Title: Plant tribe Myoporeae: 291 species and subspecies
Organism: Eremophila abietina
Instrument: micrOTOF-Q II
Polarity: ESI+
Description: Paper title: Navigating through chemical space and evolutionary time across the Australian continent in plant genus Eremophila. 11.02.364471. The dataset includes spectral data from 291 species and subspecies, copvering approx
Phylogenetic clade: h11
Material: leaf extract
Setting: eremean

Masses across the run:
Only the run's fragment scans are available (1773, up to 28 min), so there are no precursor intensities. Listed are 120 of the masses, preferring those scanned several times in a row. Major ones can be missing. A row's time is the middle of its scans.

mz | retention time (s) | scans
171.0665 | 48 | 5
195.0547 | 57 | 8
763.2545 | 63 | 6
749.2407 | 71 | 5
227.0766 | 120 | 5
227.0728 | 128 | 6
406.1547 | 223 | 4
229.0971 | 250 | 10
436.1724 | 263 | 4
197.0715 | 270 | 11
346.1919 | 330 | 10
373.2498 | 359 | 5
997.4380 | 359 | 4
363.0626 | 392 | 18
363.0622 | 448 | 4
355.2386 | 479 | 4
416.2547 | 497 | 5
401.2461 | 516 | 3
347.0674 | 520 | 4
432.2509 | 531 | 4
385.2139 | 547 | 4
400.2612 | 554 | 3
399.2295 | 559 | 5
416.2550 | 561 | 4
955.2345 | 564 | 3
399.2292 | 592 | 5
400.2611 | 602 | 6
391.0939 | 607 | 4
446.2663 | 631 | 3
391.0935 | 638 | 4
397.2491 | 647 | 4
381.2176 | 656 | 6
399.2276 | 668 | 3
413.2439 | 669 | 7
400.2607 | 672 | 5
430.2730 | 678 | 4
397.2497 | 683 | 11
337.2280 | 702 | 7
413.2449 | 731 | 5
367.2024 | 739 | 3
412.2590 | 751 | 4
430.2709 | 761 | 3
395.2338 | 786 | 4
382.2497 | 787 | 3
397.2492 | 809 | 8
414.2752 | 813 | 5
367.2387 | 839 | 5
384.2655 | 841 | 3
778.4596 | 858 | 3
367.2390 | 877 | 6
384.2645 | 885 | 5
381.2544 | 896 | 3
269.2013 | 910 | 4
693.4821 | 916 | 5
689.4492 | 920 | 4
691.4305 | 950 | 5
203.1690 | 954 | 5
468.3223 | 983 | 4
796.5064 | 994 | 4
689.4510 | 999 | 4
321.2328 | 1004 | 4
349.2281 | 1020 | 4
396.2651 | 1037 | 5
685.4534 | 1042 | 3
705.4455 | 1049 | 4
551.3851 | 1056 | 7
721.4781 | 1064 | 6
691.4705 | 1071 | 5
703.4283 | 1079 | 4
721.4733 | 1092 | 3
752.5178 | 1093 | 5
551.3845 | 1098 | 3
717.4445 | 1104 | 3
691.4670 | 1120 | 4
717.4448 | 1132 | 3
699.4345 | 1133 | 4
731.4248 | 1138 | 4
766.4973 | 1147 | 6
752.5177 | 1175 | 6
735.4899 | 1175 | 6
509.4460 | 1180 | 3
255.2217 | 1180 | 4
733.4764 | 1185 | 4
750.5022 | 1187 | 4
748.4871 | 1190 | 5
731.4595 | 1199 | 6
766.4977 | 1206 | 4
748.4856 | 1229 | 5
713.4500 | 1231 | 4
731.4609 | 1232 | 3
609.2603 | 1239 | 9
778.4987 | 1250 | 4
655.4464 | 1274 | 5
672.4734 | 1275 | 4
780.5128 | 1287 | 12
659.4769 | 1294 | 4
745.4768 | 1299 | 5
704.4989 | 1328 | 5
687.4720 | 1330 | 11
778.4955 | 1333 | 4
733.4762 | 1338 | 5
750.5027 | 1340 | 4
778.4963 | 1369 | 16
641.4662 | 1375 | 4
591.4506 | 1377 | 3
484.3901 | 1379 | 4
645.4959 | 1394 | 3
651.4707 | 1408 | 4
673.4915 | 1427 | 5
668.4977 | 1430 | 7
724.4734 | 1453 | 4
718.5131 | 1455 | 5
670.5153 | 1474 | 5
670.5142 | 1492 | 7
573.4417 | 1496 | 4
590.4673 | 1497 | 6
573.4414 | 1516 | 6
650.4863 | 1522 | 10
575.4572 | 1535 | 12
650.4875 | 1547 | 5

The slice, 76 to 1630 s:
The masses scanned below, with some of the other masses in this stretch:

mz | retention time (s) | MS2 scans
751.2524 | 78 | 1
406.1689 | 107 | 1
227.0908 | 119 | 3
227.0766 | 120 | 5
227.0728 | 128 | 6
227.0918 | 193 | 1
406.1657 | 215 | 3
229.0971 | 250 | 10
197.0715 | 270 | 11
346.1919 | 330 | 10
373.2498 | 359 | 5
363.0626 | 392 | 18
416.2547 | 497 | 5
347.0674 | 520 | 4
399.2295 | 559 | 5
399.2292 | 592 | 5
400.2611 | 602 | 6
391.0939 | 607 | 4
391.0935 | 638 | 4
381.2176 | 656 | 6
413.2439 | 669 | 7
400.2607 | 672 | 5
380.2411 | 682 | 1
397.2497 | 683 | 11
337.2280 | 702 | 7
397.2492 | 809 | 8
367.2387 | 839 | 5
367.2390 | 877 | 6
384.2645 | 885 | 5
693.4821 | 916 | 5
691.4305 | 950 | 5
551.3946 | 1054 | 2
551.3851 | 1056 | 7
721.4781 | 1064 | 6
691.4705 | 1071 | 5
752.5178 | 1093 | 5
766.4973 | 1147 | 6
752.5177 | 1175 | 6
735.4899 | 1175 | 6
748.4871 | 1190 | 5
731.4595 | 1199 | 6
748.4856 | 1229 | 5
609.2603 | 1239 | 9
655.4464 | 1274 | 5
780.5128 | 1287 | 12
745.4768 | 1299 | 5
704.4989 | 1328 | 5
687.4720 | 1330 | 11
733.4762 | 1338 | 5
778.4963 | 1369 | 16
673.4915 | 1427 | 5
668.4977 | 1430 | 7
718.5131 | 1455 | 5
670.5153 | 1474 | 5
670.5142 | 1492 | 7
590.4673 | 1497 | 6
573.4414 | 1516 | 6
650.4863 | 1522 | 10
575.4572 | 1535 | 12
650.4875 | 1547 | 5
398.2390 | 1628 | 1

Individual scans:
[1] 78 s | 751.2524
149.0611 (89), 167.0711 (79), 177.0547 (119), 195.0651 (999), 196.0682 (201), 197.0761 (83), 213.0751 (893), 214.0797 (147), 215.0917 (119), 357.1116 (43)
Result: Tentative composition C32H45O20+. What was isolated is the M+2 isotope of that ion. (p = 0.75)

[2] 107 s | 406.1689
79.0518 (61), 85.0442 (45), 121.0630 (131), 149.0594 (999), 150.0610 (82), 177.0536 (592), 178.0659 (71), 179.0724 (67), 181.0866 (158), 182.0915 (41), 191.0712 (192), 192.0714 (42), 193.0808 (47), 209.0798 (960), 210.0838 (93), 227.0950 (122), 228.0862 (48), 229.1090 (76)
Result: [M+NH4]+ of C17H24O10; probably Geniposide, COC(=O)C1=COC(OC2OC(CO)C(O)C(O)C2O)C2C(CO)=CCC12 or a near isomer. (p = 0.84). Class: Prenol lipids.
Assigned peaks: 121.0630 C8H9O+; 149.0594 C9H9O2+; 177.0536 C10H9O3+; 178.0659 C13H8N+; 181.0866 C10H13O3+; 191.0712 C11H11O3+; 209.0798 C11H13O4+ loss of C6H15NO6; 228.0862 C10H14NO5+ loss of C7H14O5
Structure candidates for C17H24O10 [M+NH4]+, most likely first: Geniposide, COC(=O)C1=COC(OC2OC(CO)C(O)C(O)C2O)C2C(CO)=CCC12 35%; 7,8-Dehydropenstemonoside, COC(=O)C1=COC(OC2OC(CO)C(O)C(O)C2O)C2C(C)=CC(O)C12 6%; none of these 59%

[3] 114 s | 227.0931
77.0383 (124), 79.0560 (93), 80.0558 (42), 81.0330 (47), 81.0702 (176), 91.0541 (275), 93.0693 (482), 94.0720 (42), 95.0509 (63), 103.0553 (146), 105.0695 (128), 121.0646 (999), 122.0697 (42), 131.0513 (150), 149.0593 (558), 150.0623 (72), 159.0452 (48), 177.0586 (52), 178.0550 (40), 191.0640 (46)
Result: Tentatively Genipin, COC(=O)C1=COC(O)C2C(CO)=CCC12 or a related isomer (C11H14O5, [M+H]+). (p = 0.57). Class: Prenol lipids.
Assigned peaks: 77.0383 C6H5+ loss of C5H10O5; 79.0560 C6H7+ loss of C5H8O5; 81.0330 C5H5O+ loss of C6H10O4; 81.0702 C6H9+ loss of C5H6O5; 91.0541 C7H7+ loss of C4H8O5; 93.0693 C7H9+ loss of C4H6O5; 95.0509 C6H7O+ loss of C5H8O4; 103.0553 C8H7+ loss of C3H8O5; 105.0695 C8H9+ loss of C3H6O5; 121.0646 C8H9O+ loss of C3H6O4; 149.0593 C9H9O2+ loss of C2H6O3; 159.0452 C10H7O2+
Structure candidates for C11H14O5 [M+H]+, most likely first: Genipin, COC(=O)C1=COC(O)C2C(CO)=CCC12 33%; Verbenalol, COC(=O)C1=COC(O)C2C(C)CC(=O)C12 11%; COC1OC=C(C(=O)O)C2CC=C(CO)C12 3%; none of these 53%

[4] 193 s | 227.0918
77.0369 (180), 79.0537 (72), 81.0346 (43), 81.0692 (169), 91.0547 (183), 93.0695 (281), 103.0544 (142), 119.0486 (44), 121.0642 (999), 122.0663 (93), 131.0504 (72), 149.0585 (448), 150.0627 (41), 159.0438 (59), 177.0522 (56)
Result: Tentatively Genipin, COC(=O)C1=COC(O)C2C(CO)=CCC12 or a related isomer (C11H14O5, [M+H]+). (p = 0.57). Class: Prenol lipids.
Assigned peaks: 77.0369 C6H5+ loss of C5H10O5; 79.0537 C6H7+ loss of C5H8O5; 81.0346 C5H5O+ loss of C6H10O4; 81.0692 C6H9+ loss of C5H6O5; 91.0547 C7H7+ loss of C4H8O5; 93.0695 C7H9+ loss of C4H6O5; 103.0544 C8H7+ loss of C3H8O5; 119.0486 C8H7O+ loss of C3H8O4; 121.0642 C8H9O+ loss of C3H6O4; 131.0504 C9H7O+; 149.0585 C9H9O2+ loss of C2H6O3; 159.0438 C10H7O2+
Structure candidates for C11H14O5 [M+H]+, most likely first: Genipin, COC(=O)C1=COC(O)C2C(CO)=CCC12 33%; Verbenalol, COC(=O)C1=COC(O)C2C(C)CC(=O)C12 11%; COC1OC=C(C(=O)O)C2CC=C(CO)C12 3%; none of these 53%

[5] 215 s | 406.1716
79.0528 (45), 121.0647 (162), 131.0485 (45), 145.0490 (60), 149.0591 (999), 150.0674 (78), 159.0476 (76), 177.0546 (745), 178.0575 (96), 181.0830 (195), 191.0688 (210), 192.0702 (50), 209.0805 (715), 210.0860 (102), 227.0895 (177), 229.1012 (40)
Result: Tentatively Geniposide, COC(=O)C1=COC(OC2OC(CO)C(O)C(O)C2O)C2C(CO)=CCC12 or a related isomer (C17H24O10, [M+NH4]+). (p = 0.53). Class: Prenol lipids.
Assigned peaks: 79.0528 C6H7+; 121.0647 C8H9O+; 131.0485 C9H7O+; 145.0490 C6H9O4+; 149.0591 C9H9O2+; 177.0546 C10H9O3+; 191.0688 C11H11O3+; 209.0805 C11H13O4+ loss of C6H15NO6; 227.0895 C11H15O5+ loss of C6H13NO5

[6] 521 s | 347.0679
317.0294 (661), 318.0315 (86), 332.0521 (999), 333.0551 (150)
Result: Reads as metal adduct ion. A better scan would help confirm this. (p = 0.56)

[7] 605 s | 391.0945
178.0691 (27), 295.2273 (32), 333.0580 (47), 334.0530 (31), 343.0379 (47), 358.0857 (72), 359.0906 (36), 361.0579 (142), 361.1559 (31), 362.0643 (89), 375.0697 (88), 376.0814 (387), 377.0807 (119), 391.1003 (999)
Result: Reads as metal adduct ion. (p = 0.60)

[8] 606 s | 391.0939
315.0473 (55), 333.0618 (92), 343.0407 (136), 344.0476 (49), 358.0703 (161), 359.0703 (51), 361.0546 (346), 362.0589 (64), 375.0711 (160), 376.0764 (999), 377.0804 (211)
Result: Reads as metal adduct ion. (p = 0.60)

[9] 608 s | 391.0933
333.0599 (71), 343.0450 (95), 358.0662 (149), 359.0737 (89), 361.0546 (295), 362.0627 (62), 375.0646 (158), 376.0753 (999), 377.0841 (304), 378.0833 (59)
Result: Reads as metal adduct ion. (p = 0.60)

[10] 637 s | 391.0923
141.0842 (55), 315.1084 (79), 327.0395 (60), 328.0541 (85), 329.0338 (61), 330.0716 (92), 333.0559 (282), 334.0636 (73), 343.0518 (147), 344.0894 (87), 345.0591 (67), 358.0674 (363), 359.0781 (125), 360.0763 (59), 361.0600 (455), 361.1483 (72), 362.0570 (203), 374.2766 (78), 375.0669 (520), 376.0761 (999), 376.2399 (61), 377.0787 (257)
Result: Reads as metal adduct ion. (p = 0.60)

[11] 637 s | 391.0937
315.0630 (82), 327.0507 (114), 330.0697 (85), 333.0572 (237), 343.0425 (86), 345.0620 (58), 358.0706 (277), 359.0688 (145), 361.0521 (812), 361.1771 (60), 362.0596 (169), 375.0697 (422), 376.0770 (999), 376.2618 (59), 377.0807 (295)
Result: Reads as metal adduct ion. (p = 0.60)

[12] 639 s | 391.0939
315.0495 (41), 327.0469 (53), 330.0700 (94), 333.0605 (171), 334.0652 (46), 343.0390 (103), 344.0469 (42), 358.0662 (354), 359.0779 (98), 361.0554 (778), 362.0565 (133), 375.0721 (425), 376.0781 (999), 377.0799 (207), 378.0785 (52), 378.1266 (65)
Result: Reads as metal adduct ion. (p = 0.60)

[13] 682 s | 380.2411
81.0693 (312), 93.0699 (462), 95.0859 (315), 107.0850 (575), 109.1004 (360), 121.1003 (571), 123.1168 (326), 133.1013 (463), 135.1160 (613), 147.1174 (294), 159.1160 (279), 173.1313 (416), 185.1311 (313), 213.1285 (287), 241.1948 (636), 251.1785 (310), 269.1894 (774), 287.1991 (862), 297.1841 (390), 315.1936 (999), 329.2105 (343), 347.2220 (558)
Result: Tentative composition C21H34NO5+. (p = 0.52).
Assigned peaks: 81.0693 C6H9+; 93.0699 C7H9+; 95.0859 C7H11+; 107.0850 C8H11+; 109.1004 C8H13+; 121.1003 C9H13+; 123.1168 C9H15+; 133.1013 C10H13+; 135.1160 C10H15+; 147.1174 C11H15+; 159.1160 C12H15+; 173.1313 C13H17+; 185.1311 C14H17+ loss of C7H17NO5; 241.1948 C18H25+ loss of C3H9NO5; 251.1785 C19H23+; 269.1894 C19H25O+; 287.1991 C19H27O2+ loss of C2H7NO3; 297.1841 C20H25O2+; 315.1936 C20H27O3+

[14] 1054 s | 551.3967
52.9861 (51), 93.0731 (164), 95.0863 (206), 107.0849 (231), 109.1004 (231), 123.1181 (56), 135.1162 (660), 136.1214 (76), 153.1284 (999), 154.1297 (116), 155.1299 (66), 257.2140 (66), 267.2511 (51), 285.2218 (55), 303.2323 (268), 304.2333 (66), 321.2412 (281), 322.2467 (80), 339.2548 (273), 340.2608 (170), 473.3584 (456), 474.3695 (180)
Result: Tentative composition C32H55O7+. (p = 0.52).
Assigned peaks: 95.0863 C7H11+; 107.0849 C8H11+; 109.1004 C8H13+; 123.1181 C9H15+; 135.1162 C10H15+; 153.1284 C10H17O+; 285.2218 C20H29O+; 303.2323 C20H31O2+; 321.2412 C20H33O3+; 339.2548 C20H35O4+; 473.3584 C30H49O4+ loss of C2H6O3

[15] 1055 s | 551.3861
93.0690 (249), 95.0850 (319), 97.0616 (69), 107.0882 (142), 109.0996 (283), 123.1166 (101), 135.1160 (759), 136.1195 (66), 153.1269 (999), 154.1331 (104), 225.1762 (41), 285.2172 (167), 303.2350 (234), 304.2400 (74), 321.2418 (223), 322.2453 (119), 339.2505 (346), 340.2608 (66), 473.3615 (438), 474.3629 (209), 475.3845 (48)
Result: Tentative composition C30H56NaO7+. This spectrum alone may not be enough to confirm it. (p = 0.53).
Assigned peaks: 95.0850 C7H11+; 97.0616 C4H10NaO+; 123.1166 C9H15+; 153.1269 C10H17O+; 285.2172 C18H30NaO+; 303.2350 C20H31O2+

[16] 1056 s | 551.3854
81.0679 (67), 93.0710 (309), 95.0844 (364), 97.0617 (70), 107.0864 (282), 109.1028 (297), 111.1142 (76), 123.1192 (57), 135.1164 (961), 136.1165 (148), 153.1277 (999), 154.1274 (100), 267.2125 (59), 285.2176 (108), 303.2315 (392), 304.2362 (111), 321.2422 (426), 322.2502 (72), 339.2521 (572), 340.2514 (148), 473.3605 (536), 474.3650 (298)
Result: Tentative composition C30H56NaO7+. This spectrum alone may not be enough to confirm it. (p = 0.59).
Assigned peaks: 93.0710 C7H9+; 97.0617 C4H10NaO+; 107.0864 C8H11+; 109.1028 C8H13+; 135.1164 C10H15+; 153.1277 C10H17O+; 267.2125 C20H27+

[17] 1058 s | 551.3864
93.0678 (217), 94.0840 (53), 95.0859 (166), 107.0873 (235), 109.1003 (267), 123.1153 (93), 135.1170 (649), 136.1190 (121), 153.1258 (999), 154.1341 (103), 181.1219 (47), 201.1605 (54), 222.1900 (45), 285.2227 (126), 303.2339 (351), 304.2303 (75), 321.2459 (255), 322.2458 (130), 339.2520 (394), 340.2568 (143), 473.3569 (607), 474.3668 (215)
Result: Tentative composition C30H56NaO7+. This spectrum alone may not be enough to confirm it. (p = 0.55).
Assigned peaks: 95.0859 C7H11+; 107.0873 C8H11+; 135.1170 C10H15+; 285.2227 C20H29O+; 303.2339 C20H31O2+; 321.2459 C20H33O3+

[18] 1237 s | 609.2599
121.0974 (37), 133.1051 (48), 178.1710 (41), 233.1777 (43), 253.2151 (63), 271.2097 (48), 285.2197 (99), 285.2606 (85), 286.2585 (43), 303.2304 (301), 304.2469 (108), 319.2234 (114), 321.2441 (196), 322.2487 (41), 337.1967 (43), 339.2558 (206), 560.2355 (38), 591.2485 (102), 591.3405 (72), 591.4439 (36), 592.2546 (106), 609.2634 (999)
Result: Tentative composition C32H42NaO10+. A better scan would help confirm this. (p = 0.70).
Assigned peaks: 285.2606 C21H33+; 321.2441 C20H33O3+; 339.2558 C20H35O4+; 609.2634 precursor

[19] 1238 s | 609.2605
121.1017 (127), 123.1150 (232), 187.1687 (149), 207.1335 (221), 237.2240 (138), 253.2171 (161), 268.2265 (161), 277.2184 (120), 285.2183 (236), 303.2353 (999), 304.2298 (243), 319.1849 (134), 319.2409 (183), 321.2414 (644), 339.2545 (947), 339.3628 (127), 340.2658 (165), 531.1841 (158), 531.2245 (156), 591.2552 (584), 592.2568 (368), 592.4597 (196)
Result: Tentative composition C32H42NaO10+. A better scan would help confirm this. (p = 0.74).
Assigned peaks: 121.1017 C9H13+; 187.1687 C11H23O2+; 207.1335 C11H20NaO2+; 253.2171 C16H29O2+; 277.2184 C18H29O2+; 319.1849 C17H28NaO4+; 339.2545 C20H35O4+; 591.2552 C32H40NaO9+ loss of H2O

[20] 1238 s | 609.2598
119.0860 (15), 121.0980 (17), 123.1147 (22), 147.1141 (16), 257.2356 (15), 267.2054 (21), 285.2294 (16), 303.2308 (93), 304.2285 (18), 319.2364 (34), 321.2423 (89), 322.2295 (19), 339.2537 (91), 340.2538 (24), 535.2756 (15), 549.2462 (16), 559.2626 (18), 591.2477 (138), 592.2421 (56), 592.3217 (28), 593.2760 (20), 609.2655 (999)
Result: Tentative composition C32H42NaO10+. A better scan would help confirm this. (p = 0.69).
Assigned peaks: 119.0860 C9H11+; 549.2462 C30H38NaO8+ loss of C2H4O2; 609.2655 precursor

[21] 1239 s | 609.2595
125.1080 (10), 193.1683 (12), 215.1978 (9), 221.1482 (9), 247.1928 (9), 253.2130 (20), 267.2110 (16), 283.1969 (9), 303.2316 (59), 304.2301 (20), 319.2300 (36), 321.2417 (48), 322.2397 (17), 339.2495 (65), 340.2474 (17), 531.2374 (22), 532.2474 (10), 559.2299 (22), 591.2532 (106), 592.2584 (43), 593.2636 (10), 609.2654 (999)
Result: Tentative composition C32H42NaO10+. A better scan would help confirm this. (p = 0.66).
Assigned peaks: 215.1978 C13H27O2+; 247.1928 C13H27O4+; 319.2300 C20H31O3+; 591.2532 C32H40NaO9+ loss of H2O; 609.2654 precursor

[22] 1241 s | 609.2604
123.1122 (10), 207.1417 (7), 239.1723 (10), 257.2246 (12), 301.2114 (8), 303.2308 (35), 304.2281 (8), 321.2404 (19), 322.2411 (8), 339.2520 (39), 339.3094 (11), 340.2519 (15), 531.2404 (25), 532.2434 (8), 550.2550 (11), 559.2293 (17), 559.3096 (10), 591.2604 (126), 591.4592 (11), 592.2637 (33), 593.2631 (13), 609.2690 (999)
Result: Tentative composition C32H42NaO10+. A better scan would help confirm this. (p = 0.61).
Assigned peaks: 301.2114 C18H30NaO2+; 591.2604 C32H40NaO9+ loss of H2O; 609.2690 precursor

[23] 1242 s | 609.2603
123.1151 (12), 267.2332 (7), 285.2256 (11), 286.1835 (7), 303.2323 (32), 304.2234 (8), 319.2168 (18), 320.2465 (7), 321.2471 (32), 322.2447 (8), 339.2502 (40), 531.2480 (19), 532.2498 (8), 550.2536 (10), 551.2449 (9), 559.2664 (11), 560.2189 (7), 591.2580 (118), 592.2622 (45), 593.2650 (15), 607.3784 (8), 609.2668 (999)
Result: Tentative composition C32H42NaO10+. A better scan would help confirm this. (p = 0.59).
Assigned peaks: 267.2332 C17H31O2+; 591.2580 C32H40NaO9+ loss of H2O; 609.2668 precursor

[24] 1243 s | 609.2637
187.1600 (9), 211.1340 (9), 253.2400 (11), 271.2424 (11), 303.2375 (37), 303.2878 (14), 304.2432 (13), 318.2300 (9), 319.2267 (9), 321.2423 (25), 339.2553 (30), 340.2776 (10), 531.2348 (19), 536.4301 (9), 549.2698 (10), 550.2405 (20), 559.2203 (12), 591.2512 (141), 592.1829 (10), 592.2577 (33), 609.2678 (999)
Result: Tentative composition C32H42NaO10+. A better scan would help confirm this. (p = 0.73).
Assigned peaks: 211.1340 C12H19O3+; 339.2553 C20H35O4+; 591.2512 C32H40NaO9+ loss of H2O; 609.2678 precursor

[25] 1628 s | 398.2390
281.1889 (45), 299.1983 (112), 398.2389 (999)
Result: Tentative composition C21H33N3NaO3+. This ion alone may not settle the call. (p = 0.77)

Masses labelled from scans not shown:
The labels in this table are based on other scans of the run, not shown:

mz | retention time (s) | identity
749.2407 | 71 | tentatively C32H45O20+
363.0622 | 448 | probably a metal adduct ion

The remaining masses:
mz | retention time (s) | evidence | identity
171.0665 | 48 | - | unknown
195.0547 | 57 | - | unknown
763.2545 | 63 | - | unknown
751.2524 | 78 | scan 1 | perhaps an isotope peak of C32H45O20+
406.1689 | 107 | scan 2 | likely Geniposide or an isomer, C17H24O10 [M+NH4]+
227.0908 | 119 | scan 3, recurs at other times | tentatively Genipin or an isomer, C11H14O5 [M+H]+ (perhaps background, or a peak's tail)
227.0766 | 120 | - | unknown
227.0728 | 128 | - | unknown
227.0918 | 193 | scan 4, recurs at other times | tentatively Genipin or an isomer, C11H14O5 [M+H]+ (perhaps background, or a peak's tail)
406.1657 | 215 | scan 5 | tentatively Geniposide or an isomer, C17H24O10 [M+NH4]+
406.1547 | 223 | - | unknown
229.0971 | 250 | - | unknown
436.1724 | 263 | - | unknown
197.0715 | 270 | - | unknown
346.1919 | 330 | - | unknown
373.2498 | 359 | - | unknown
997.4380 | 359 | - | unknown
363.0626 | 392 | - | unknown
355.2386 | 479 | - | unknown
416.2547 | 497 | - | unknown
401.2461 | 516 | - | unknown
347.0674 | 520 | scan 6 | probably a metal adduct ion
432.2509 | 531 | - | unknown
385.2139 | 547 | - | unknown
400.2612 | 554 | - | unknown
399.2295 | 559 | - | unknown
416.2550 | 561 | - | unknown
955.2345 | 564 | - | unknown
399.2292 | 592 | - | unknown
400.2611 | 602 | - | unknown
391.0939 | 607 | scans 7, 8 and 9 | probably a metal adduct ion
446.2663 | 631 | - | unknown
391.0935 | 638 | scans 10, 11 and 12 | probably a metal adduct ion
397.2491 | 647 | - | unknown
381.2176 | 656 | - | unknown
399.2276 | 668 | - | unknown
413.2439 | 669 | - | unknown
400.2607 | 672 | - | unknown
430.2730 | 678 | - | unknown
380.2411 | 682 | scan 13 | tentatively C21H34NO5+
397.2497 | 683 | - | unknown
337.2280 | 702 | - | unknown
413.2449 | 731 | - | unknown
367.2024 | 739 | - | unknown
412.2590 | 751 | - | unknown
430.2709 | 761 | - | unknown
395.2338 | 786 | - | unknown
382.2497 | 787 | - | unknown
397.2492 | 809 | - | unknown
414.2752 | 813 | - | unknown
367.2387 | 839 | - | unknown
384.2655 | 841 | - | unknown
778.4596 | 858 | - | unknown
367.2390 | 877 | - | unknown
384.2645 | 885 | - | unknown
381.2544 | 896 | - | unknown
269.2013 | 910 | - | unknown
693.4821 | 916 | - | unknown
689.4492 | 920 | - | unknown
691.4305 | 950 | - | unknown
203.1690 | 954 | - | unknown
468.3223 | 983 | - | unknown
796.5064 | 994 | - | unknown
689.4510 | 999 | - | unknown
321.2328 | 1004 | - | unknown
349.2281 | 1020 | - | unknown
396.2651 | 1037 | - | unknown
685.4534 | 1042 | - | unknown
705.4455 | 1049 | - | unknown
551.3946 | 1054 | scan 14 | tentatively C32H55O7+
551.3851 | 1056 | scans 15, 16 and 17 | tentatively C30H56NaO7+
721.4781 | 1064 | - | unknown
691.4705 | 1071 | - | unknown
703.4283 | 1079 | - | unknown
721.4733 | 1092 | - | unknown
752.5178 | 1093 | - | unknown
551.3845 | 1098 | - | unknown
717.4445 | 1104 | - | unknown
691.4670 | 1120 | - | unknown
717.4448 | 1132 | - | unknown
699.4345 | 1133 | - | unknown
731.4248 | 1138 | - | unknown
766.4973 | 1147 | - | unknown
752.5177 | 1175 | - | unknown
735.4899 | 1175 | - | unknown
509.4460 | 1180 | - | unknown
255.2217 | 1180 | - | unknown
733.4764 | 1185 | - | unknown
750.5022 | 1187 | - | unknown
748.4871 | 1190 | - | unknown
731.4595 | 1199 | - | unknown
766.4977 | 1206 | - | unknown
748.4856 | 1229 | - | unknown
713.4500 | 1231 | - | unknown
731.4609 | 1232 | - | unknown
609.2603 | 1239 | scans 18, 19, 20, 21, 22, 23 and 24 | tentatively C32H42NaO10+
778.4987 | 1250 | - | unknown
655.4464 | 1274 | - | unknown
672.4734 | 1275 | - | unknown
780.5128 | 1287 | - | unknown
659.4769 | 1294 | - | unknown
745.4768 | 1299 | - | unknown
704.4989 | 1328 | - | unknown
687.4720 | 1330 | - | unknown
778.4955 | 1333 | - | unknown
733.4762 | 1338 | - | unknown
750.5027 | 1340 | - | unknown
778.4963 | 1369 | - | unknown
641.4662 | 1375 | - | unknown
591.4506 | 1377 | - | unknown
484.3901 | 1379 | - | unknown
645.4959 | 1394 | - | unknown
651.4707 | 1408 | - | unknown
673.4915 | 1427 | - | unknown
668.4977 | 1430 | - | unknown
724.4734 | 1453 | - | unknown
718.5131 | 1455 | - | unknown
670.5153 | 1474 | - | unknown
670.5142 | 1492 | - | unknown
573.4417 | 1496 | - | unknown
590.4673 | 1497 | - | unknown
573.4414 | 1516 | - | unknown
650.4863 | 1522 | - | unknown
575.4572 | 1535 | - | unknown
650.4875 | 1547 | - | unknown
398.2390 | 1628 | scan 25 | tentatively C21H33N3NaO3+